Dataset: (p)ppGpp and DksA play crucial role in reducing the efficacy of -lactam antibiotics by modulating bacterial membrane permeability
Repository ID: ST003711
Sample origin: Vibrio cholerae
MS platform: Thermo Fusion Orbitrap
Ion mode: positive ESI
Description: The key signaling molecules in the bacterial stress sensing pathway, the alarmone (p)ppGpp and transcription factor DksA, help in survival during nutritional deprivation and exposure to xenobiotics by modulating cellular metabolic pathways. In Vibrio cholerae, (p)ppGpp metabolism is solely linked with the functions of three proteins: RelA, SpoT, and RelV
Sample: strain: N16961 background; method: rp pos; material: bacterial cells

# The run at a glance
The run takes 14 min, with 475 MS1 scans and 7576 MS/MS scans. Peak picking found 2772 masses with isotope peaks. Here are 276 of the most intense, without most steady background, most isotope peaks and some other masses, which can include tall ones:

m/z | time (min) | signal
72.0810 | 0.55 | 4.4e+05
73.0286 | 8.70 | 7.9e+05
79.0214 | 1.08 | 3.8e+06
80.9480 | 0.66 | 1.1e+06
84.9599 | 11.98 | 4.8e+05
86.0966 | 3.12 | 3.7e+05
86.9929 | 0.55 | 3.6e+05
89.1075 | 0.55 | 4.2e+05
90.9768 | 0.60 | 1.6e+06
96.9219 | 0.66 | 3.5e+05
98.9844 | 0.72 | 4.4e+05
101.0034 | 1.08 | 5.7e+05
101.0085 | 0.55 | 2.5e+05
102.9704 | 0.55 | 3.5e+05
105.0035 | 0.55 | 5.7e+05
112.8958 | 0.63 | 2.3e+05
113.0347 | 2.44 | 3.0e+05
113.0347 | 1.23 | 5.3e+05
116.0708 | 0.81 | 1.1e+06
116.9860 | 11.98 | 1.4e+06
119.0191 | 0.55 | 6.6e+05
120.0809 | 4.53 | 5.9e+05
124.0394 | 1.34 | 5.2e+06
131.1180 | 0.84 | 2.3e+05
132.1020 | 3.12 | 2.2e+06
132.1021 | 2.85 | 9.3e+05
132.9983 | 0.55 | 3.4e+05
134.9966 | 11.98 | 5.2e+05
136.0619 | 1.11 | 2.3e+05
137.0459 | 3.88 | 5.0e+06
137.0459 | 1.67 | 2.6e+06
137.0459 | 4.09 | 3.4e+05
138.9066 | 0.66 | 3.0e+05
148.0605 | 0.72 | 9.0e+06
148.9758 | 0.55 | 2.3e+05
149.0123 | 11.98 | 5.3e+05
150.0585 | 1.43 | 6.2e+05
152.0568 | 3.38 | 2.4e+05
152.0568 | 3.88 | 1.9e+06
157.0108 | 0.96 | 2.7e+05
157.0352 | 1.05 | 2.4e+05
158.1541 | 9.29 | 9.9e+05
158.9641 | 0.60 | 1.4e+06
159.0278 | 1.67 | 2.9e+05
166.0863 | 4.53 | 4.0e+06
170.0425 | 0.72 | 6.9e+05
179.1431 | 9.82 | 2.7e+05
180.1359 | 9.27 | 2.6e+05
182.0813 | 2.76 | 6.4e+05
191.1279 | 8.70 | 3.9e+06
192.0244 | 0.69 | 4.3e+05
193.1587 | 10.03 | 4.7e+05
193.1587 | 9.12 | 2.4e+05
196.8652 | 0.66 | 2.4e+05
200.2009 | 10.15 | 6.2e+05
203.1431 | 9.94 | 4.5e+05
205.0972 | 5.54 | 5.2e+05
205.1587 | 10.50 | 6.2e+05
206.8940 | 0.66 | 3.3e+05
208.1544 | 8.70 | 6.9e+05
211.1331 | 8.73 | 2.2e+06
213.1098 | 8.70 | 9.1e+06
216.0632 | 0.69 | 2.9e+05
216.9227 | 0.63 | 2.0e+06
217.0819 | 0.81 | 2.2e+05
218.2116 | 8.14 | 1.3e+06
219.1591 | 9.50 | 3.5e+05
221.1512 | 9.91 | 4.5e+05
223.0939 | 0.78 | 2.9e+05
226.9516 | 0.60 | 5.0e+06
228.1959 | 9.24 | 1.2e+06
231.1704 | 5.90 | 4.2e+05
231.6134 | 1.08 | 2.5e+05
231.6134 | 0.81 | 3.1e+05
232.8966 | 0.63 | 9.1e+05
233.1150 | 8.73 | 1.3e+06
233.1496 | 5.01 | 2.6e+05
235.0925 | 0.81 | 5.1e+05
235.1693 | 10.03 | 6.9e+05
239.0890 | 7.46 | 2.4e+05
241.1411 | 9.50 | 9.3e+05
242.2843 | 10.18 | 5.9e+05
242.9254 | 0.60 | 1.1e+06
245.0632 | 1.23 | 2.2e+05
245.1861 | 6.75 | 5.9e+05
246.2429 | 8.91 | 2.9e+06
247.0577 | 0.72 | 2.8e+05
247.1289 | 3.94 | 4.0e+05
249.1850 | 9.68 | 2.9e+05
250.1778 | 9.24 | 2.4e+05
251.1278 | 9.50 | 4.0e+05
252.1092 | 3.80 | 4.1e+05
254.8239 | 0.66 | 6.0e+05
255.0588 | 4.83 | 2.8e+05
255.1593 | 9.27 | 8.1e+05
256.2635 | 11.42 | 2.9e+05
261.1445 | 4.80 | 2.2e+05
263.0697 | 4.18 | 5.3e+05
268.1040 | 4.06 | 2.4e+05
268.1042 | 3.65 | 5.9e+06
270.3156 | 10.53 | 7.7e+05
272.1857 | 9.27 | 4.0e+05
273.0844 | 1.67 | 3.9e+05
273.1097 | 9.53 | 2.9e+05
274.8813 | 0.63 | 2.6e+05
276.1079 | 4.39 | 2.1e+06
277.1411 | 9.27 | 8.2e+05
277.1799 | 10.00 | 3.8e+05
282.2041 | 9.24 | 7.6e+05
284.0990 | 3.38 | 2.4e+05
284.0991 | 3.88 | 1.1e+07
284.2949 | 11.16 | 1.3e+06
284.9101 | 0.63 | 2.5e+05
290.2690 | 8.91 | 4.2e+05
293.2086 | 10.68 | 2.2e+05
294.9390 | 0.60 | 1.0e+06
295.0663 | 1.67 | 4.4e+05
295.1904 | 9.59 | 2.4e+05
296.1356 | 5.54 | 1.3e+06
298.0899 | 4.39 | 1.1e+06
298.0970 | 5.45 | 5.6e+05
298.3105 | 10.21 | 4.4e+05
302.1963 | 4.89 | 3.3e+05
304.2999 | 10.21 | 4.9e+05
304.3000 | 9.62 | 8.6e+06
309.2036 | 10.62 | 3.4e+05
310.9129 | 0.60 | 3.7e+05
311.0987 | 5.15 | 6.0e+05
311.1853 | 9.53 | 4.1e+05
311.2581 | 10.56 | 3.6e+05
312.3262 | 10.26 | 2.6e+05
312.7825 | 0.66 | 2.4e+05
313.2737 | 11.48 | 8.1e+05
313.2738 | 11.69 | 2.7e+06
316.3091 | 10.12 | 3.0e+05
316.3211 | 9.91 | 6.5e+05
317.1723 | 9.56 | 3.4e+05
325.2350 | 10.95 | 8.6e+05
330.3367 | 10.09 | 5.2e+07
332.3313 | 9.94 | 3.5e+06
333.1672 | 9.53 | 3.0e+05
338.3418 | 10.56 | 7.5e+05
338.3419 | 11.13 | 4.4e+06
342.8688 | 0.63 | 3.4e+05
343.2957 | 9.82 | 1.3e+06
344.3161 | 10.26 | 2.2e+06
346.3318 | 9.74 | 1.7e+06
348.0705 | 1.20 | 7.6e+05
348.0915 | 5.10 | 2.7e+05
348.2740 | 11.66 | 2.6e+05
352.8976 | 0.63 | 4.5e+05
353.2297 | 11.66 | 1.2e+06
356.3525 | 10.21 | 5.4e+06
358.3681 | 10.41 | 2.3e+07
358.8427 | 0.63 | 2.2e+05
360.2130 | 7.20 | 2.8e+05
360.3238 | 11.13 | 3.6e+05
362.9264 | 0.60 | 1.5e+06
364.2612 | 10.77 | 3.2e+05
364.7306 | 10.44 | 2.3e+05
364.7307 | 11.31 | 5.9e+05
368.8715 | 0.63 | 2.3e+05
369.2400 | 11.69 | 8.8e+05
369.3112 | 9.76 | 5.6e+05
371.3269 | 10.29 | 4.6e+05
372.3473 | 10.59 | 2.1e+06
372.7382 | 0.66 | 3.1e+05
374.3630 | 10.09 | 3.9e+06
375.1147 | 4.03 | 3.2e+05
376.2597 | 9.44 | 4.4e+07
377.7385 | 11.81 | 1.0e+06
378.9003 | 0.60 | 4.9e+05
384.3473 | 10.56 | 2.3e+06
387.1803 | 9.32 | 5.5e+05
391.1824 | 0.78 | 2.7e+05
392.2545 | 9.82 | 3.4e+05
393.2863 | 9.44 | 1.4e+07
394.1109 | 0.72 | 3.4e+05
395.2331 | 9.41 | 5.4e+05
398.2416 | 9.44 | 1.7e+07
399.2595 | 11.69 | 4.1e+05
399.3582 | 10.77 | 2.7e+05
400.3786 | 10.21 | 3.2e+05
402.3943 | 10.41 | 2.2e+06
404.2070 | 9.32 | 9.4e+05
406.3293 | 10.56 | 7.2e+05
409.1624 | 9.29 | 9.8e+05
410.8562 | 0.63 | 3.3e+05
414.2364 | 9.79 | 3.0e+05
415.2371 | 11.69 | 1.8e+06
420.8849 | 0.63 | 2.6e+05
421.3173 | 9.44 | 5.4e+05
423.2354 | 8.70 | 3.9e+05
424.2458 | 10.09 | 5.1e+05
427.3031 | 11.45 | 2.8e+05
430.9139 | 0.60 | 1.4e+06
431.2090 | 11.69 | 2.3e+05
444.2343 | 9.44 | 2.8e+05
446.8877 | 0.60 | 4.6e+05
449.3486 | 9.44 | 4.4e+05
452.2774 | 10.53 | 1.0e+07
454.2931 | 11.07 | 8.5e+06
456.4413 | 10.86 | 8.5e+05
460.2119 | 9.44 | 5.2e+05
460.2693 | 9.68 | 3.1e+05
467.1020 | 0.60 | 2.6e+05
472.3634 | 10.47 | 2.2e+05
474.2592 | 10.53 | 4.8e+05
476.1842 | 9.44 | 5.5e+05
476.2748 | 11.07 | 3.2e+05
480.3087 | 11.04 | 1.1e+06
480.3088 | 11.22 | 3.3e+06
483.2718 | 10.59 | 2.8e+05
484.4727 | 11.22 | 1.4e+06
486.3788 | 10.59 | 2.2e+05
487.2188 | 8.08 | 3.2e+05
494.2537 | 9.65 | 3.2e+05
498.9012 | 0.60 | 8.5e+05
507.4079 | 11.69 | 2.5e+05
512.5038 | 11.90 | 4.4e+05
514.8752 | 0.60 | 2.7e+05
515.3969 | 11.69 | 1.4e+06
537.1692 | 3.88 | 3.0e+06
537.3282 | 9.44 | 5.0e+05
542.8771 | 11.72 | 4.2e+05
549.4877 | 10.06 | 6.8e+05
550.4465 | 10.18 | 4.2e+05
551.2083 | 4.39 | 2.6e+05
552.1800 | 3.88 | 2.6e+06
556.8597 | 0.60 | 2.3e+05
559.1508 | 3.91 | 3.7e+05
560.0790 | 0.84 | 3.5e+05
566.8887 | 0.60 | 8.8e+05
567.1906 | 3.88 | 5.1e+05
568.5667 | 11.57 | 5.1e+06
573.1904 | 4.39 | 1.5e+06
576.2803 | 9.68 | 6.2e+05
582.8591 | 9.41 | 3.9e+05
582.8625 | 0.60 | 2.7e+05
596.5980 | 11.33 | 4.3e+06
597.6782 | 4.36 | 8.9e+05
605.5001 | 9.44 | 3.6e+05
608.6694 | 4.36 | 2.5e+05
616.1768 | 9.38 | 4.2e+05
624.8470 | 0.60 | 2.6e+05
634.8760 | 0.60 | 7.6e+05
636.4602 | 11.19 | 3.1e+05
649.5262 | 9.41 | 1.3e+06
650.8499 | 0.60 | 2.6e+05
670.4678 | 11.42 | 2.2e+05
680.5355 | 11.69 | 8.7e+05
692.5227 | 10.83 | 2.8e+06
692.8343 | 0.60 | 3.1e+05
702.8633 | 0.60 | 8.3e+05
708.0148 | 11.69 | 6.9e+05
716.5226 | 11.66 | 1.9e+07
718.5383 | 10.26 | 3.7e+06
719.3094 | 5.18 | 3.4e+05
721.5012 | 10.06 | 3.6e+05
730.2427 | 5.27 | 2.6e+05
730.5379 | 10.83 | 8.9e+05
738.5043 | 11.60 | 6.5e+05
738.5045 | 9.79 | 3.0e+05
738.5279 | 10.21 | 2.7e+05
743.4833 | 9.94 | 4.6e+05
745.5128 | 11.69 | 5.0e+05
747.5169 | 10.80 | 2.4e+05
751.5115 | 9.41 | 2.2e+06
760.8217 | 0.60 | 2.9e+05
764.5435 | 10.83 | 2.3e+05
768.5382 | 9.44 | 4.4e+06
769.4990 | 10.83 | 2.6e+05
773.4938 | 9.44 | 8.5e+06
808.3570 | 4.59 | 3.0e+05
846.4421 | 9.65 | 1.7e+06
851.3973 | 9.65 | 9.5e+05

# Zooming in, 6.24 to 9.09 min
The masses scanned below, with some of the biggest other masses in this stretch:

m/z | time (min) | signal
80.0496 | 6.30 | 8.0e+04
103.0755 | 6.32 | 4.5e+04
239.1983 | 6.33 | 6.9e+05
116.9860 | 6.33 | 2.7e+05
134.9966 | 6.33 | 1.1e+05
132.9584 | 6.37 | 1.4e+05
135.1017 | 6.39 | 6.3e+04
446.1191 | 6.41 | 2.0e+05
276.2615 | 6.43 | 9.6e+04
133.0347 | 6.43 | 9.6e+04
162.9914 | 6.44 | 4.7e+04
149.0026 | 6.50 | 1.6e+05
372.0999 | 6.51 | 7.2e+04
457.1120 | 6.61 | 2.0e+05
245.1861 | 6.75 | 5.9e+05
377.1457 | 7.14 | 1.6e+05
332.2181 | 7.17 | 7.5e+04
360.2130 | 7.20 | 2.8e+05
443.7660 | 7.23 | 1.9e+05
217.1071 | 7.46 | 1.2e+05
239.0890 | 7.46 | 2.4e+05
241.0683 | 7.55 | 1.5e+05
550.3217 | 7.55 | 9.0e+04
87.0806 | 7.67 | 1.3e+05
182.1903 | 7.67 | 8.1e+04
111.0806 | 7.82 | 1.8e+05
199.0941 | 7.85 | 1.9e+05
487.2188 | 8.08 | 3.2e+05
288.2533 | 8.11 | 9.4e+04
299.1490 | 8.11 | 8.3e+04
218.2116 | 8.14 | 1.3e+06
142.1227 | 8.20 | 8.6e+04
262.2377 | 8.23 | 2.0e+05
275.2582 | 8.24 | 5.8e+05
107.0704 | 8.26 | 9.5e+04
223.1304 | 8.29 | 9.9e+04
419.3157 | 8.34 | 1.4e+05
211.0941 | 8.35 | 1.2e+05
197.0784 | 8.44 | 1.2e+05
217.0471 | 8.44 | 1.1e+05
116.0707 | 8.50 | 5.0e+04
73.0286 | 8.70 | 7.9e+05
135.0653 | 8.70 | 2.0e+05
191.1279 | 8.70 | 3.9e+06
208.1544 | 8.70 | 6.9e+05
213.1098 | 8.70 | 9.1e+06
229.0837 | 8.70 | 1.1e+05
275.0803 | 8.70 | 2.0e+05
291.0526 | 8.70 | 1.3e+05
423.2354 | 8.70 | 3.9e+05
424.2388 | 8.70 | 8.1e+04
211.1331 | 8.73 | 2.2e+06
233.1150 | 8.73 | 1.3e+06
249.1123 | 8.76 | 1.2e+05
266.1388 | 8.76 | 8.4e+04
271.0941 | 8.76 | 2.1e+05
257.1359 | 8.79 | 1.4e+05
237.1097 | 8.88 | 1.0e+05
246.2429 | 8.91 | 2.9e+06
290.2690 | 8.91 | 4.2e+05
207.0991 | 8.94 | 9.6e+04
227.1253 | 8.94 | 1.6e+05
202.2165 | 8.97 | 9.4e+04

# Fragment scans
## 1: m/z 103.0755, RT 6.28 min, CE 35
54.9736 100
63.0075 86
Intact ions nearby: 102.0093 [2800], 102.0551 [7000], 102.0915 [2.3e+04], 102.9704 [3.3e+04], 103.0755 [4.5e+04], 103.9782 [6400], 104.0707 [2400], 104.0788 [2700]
Best ion formula, uncertain: C5H11O2+. A better scan would help confirm this.

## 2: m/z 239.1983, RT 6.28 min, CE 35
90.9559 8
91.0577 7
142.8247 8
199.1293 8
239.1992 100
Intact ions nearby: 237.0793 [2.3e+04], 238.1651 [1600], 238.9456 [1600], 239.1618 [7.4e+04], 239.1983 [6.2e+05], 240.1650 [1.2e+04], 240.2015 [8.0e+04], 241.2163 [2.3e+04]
Best ion formula, uncertain: C13H28NaO2+. This ion alone may not settle the call.

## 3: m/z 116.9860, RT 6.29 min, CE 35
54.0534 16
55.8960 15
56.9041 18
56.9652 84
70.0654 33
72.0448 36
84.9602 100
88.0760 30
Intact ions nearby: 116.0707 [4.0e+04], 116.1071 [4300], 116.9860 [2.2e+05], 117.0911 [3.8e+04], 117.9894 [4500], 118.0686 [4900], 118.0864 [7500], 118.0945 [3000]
Reads as inorganic or metal-containing ion. A better scan would help confirm this. Confidence 0.78.

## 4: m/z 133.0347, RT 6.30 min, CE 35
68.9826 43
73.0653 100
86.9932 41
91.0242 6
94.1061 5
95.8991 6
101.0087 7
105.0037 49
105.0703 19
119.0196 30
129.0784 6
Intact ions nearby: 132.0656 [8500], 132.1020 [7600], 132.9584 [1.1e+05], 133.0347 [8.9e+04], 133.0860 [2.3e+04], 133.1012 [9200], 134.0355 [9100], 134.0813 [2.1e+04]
Probably not a sample metabolite as such: magnesium adduct ion, MgC3H9O4+. Confidence 0.97. The spectrum may be mixed.

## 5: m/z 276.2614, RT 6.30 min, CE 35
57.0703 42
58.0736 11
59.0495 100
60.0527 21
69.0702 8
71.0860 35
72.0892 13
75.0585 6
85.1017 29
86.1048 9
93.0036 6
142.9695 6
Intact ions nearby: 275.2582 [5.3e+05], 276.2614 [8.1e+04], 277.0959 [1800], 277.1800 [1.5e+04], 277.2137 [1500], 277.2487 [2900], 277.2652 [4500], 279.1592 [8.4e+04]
C16H35O3+; most likely C16H34O3 as [M+H]+. No structure assigned. What was isolated is the M+1 isotope of that ion. Confidence 0.92.

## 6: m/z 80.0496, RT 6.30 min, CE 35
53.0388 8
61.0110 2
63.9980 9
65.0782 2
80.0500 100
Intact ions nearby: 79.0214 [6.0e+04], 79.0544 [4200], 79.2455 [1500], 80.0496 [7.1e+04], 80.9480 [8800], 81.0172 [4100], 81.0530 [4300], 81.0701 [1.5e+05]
Best ion formula, uncertain: C5H6N+.

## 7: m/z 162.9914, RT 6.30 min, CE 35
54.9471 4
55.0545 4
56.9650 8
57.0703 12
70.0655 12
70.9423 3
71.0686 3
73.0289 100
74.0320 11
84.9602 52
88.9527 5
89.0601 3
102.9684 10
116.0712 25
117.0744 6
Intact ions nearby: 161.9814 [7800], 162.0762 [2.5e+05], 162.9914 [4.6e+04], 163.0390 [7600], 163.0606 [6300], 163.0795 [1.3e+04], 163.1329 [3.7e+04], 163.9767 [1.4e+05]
Unknown. The spectrum may be mixed.

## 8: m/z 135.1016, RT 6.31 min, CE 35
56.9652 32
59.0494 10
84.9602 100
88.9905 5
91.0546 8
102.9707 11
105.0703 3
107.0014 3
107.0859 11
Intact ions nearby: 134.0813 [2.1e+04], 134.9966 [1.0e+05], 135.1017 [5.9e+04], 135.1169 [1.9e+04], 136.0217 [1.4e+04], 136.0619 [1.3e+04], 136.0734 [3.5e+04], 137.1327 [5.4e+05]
Best ion formula, uncertain: C6H15O3+. Some main peaks are unassigned, so the spectrum may be mixed. The spectrum may be mixed.

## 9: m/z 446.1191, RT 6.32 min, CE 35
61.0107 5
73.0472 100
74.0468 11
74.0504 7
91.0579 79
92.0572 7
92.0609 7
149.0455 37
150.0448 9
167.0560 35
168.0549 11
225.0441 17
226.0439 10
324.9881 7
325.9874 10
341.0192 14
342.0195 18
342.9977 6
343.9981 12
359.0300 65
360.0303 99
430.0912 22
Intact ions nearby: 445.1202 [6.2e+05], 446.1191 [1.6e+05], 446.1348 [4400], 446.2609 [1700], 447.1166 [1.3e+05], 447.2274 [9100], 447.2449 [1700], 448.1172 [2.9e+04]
Reads as siloxane background ion. Confidence 0.95.

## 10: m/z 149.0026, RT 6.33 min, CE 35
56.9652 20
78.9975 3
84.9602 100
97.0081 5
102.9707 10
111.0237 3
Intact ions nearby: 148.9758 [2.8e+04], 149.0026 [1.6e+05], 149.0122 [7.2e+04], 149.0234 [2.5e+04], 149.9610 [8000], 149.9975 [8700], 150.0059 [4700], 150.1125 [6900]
Probably not a sample metabolite as such: calcium adduct ion, CaC5H5N2O+. Confidence 0.70.

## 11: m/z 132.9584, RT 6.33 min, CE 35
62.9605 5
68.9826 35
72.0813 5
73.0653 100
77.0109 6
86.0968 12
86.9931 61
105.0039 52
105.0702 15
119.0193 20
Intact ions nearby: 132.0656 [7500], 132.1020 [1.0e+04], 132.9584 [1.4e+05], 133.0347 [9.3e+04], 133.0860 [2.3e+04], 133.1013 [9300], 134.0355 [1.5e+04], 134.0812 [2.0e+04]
Unknown.

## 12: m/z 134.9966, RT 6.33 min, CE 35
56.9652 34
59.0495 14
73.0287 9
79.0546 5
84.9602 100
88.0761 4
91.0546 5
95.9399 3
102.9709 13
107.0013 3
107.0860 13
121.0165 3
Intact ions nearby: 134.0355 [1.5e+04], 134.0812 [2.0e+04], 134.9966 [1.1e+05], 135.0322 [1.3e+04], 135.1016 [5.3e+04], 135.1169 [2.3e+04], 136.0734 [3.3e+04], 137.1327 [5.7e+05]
Probably not a sample metabolite as such: calcium adduct ion, CaC2H7O4+. Confidence 0.78. The spectrum may be mixed.

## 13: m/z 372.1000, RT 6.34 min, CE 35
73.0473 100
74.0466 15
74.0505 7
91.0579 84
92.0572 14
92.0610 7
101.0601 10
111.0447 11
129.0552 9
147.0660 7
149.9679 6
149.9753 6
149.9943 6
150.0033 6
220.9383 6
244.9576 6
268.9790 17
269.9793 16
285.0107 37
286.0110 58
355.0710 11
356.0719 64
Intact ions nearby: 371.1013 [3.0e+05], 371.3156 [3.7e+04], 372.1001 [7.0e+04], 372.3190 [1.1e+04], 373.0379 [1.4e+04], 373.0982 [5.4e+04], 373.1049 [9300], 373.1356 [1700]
Low-mass fragments fit 147.0660 C6H11O4+, 129.0552 C6H9O3+, 111.0447 C6H7O2+, 101.0601 C5H9O2+.

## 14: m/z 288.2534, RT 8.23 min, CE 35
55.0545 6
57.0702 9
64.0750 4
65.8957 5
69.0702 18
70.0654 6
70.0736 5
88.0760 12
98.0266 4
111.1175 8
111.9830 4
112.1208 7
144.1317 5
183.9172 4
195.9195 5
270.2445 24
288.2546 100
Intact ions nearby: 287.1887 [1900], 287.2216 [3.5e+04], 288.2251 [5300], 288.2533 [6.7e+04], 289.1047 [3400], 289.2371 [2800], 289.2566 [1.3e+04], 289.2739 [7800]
The ion is C16H34NO3+. Confidence 1.00.
Assigned peaks: 55.0545 C4H7+; 57.0702 C4H9+; 69.0702 C5H9+; 111.1175 C8H15+; 270.2445 C16H32NO2+ loss of H2O; 288.2546 precursor

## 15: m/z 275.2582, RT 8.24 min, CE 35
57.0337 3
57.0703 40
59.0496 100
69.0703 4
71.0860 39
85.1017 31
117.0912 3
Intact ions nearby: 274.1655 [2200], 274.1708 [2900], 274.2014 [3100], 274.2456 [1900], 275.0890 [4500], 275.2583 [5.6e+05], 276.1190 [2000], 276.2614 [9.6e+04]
C16H35O3+; most likely C16H34O3 as [M+H]+. No structure assigned. Confidence 0.99.
Possible structures for C16H34O3 [M+H]+ (probability): 1-(1-decoxypropan-2-yloxy)propan-2-ol, CCCCCCCCCCOCC(C)OCC(C)O: 0.11; CC(C)CCCC(C)CCOCC(C)OCC(C)O (in silico): 0.08; none of these: 0.81
Assigned peaks: 57.0703 C4H9+; 59.0496 C3H7O+; 71.0860 C5H11+; 85.1017 C6H13+

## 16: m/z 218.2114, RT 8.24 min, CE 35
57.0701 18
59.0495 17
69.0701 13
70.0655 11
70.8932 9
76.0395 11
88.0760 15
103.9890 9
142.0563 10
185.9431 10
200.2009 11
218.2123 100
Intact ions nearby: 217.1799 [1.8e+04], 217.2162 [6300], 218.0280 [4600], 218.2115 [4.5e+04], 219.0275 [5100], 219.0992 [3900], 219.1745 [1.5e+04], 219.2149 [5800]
The ion is C12H28NO2+. Confidence 1.00. Likely class: Fatty Acyls.
Assigned peaks: 57.0701 C4H9+; 59.0495 C3H7O+; 69.0701 C5H9+; 200.2009 C12H26NO+ loss of H2O; 218.2123 precursor

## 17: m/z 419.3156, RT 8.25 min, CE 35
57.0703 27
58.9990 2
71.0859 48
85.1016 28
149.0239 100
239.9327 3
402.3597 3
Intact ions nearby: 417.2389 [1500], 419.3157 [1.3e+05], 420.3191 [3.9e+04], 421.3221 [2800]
Formula only (level 4): C26H42O4, [M+H]+.
Assigned peaks: 57.0703 C4H9+; 71.0859 C5H11+; 85.1016 C6H13+; 149.0239 C8H5O3+

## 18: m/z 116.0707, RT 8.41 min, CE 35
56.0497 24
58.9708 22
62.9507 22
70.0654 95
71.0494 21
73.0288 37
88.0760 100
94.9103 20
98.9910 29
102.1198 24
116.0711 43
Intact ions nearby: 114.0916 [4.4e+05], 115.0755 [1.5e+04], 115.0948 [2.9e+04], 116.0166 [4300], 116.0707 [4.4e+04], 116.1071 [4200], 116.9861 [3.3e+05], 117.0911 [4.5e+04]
C5H10NO2+; most likely C5H9NO2 as [M+H]+. No structure assigned. Confidence 0.81.
Assigned peaks: 56.0497 C3H6N+ loss of C2H4O2; 70.0654 C4H8N+ loss of CH2O2; 71.0494 C4H7O+ loss of CH3NO; 73.0288 C3H5O2+ loss of C2H5N; 88.0760 C4H10NO+ loss of CO; 116.0711 precursor

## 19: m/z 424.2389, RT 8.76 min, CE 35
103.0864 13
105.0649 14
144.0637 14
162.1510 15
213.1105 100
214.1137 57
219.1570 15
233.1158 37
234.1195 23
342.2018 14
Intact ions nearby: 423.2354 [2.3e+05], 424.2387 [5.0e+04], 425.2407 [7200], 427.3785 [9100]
Best ion formula, uncertain: C21H36NaO7+. What was isolated is the M+1 isotope of that ion.

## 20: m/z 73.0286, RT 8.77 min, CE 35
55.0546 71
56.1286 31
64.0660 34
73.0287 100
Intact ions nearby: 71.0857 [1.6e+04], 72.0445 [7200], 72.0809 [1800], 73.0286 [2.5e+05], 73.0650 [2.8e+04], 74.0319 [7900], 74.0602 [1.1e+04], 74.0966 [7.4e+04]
The ion is C3H5O2+. Possibly formed in the source.

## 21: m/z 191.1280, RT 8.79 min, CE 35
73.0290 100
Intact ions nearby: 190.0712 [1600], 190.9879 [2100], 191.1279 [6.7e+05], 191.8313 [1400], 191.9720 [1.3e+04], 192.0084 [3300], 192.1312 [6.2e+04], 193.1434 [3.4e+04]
C9H19O4+; most likely C9H18O4 as [M+H]+. No structure assigned. Confidence 0.95. Likely class: Carboxylic acids and derivatives.
Possible structures for C9H18O4 [M+H]+ (probability): 2-(2-butoxyethoxy)ethyl formate, CCCCOCCOCCOC=O: 0.26; none of these: 0.74
Assigned peaks: 73.0290 C3H5O2+

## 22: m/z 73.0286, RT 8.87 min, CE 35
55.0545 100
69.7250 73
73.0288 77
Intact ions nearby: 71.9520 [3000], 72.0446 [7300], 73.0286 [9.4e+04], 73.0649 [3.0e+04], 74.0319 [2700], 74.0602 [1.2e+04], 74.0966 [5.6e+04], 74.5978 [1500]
Comes out with scan 21, whose fragments include this mass, so it may be a piece formed before the scan. From this scan alone: Best ion formula, uncertain: C3H5O2+. Possibly formed in the source.

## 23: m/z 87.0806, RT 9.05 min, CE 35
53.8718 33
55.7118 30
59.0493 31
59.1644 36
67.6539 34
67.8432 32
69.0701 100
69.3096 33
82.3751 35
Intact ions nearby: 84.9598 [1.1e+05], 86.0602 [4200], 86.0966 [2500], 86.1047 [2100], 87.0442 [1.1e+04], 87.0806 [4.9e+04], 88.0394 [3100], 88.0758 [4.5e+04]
The ion is C5H11O+. Some main peaks are unassigned, so the spectrum may be mixed.

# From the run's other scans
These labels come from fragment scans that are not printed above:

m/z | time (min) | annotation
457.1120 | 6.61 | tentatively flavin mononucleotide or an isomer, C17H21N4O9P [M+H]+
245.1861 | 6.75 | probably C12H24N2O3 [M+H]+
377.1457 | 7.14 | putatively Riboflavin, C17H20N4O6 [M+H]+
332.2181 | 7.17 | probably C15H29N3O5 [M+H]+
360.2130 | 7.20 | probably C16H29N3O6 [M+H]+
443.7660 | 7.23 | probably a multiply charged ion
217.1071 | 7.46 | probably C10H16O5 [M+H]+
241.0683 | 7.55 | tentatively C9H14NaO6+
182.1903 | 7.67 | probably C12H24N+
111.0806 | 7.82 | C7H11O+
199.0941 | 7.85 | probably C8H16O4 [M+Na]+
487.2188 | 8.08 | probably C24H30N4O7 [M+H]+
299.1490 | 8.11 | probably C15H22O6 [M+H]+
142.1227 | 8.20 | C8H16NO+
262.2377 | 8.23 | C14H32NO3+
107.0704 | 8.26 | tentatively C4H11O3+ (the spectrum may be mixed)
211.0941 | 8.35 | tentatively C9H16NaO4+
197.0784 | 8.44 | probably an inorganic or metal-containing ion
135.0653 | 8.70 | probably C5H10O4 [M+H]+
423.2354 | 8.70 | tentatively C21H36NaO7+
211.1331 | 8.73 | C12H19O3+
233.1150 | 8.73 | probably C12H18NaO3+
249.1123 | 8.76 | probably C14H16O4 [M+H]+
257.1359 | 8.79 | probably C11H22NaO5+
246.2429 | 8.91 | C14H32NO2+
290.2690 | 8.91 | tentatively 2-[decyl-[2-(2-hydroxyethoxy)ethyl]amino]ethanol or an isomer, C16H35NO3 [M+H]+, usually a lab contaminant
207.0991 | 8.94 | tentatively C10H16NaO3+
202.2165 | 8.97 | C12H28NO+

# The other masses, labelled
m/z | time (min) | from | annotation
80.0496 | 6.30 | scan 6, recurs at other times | tentatively C5H6N+ (perhaps background, or a peak's tail)
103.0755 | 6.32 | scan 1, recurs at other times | tentatively C5H11O2+ (perhaps background, or a peak's tail)
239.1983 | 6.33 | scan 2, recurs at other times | tentatively C13H28NaO2+ (perhaps background, or a peak's tail)
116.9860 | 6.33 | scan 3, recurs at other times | probably an inorganic or metal-containing ion (perhaps background, or a peak's tail)
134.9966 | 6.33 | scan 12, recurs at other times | probably a calcium adduct ion (perhaps background, or a peak's tail)
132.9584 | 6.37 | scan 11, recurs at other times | not assigned (perhaps background, or a peak's tail)
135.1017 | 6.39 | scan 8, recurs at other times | tentatively C6H15O3+ (the spectrum may be mixed) (perhaps background, or a peak's tail)
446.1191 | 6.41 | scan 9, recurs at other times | probably a siloxane background ion (perhaps background, or a peak's tail)
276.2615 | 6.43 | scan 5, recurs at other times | perhaps an isotope peak of C16H35O3+ (perhaps background, or a peak's tail)
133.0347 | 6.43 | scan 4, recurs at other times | probably a magnesium adduct ion (perhaps background, or a peak's tail)
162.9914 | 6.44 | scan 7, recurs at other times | not assigned (perhaps background, or a peak's tail)
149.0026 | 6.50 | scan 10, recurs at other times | probably a calcium adduct ion (perhaps background, or a peak's tail)
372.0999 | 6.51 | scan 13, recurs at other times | not assigned (perhaps background, or a peak's tail)
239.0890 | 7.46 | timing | probably [M+Na]+ of the molecule that gives 217.1071 (C10H16O5)
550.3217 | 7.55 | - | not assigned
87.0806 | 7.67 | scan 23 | probably C5H11O+ (the spectrum may be mixed)
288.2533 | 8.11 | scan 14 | C16H34NO3+
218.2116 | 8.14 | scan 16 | C12H28NO2+
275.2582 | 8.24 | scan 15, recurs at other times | probably C16H34O3 [M+H]+ (perhaps background, or a peak's tail)
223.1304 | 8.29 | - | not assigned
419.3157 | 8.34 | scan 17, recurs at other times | probably C26H42O4 [M+H]+ (perhaps background, or a peak's tail)
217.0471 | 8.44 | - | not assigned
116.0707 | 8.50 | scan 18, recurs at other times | probably C5H9NO2 [M+H]+ (perhaps background, or a peak's tail)
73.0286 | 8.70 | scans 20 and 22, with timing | C3H5O2+, probably an in-source fragment of the molecule that gives 191.1279 (C9H18O4)
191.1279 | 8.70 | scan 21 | probably C9H18O4 [M+H]+
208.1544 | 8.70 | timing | probably [M+NH4]+ of the molecule that gives 191.1279 (C9H18O4)
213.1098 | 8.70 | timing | probably [M+Na]+ of the molecule that gives 191.1279 (C9H18O4)
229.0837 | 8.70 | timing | probably [M+K]+ of the molecule that gives 191.1279 (C9H18O4)
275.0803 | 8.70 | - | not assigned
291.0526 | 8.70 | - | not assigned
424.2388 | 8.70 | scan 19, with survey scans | probably an isotope peak of 423.2354
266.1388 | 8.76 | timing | probably [M+NH4]+ of the molecule that gives 249.1123 (C14H16O4)
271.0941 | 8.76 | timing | probably [M+Na]+ of the molecule that gives 249.1123 (C14H16O4)
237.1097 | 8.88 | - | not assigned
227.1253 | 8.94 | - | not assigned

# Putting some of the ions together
- At 7.46 min, 2 masses probably come from one molecule, C10H16O5: 217.1071 [M+H]+ and 239.0890 [M+Na]+.
- At 8.70 min, 5 masses probably come from one molecule, C9H18O4: 191.1279 [M+H]+, 213.1098 [M+Na]+, 208.1544 [M+NH4]+, 229.0837 [M+K]+ and 73.0286 fragment.
- At 8.76 min, 3 masses probably come from one molecule, C14H16O4: 249.1123 [M+H]+, 271.0941 [M+Na]+ and 266.1388 [M+NH4]+.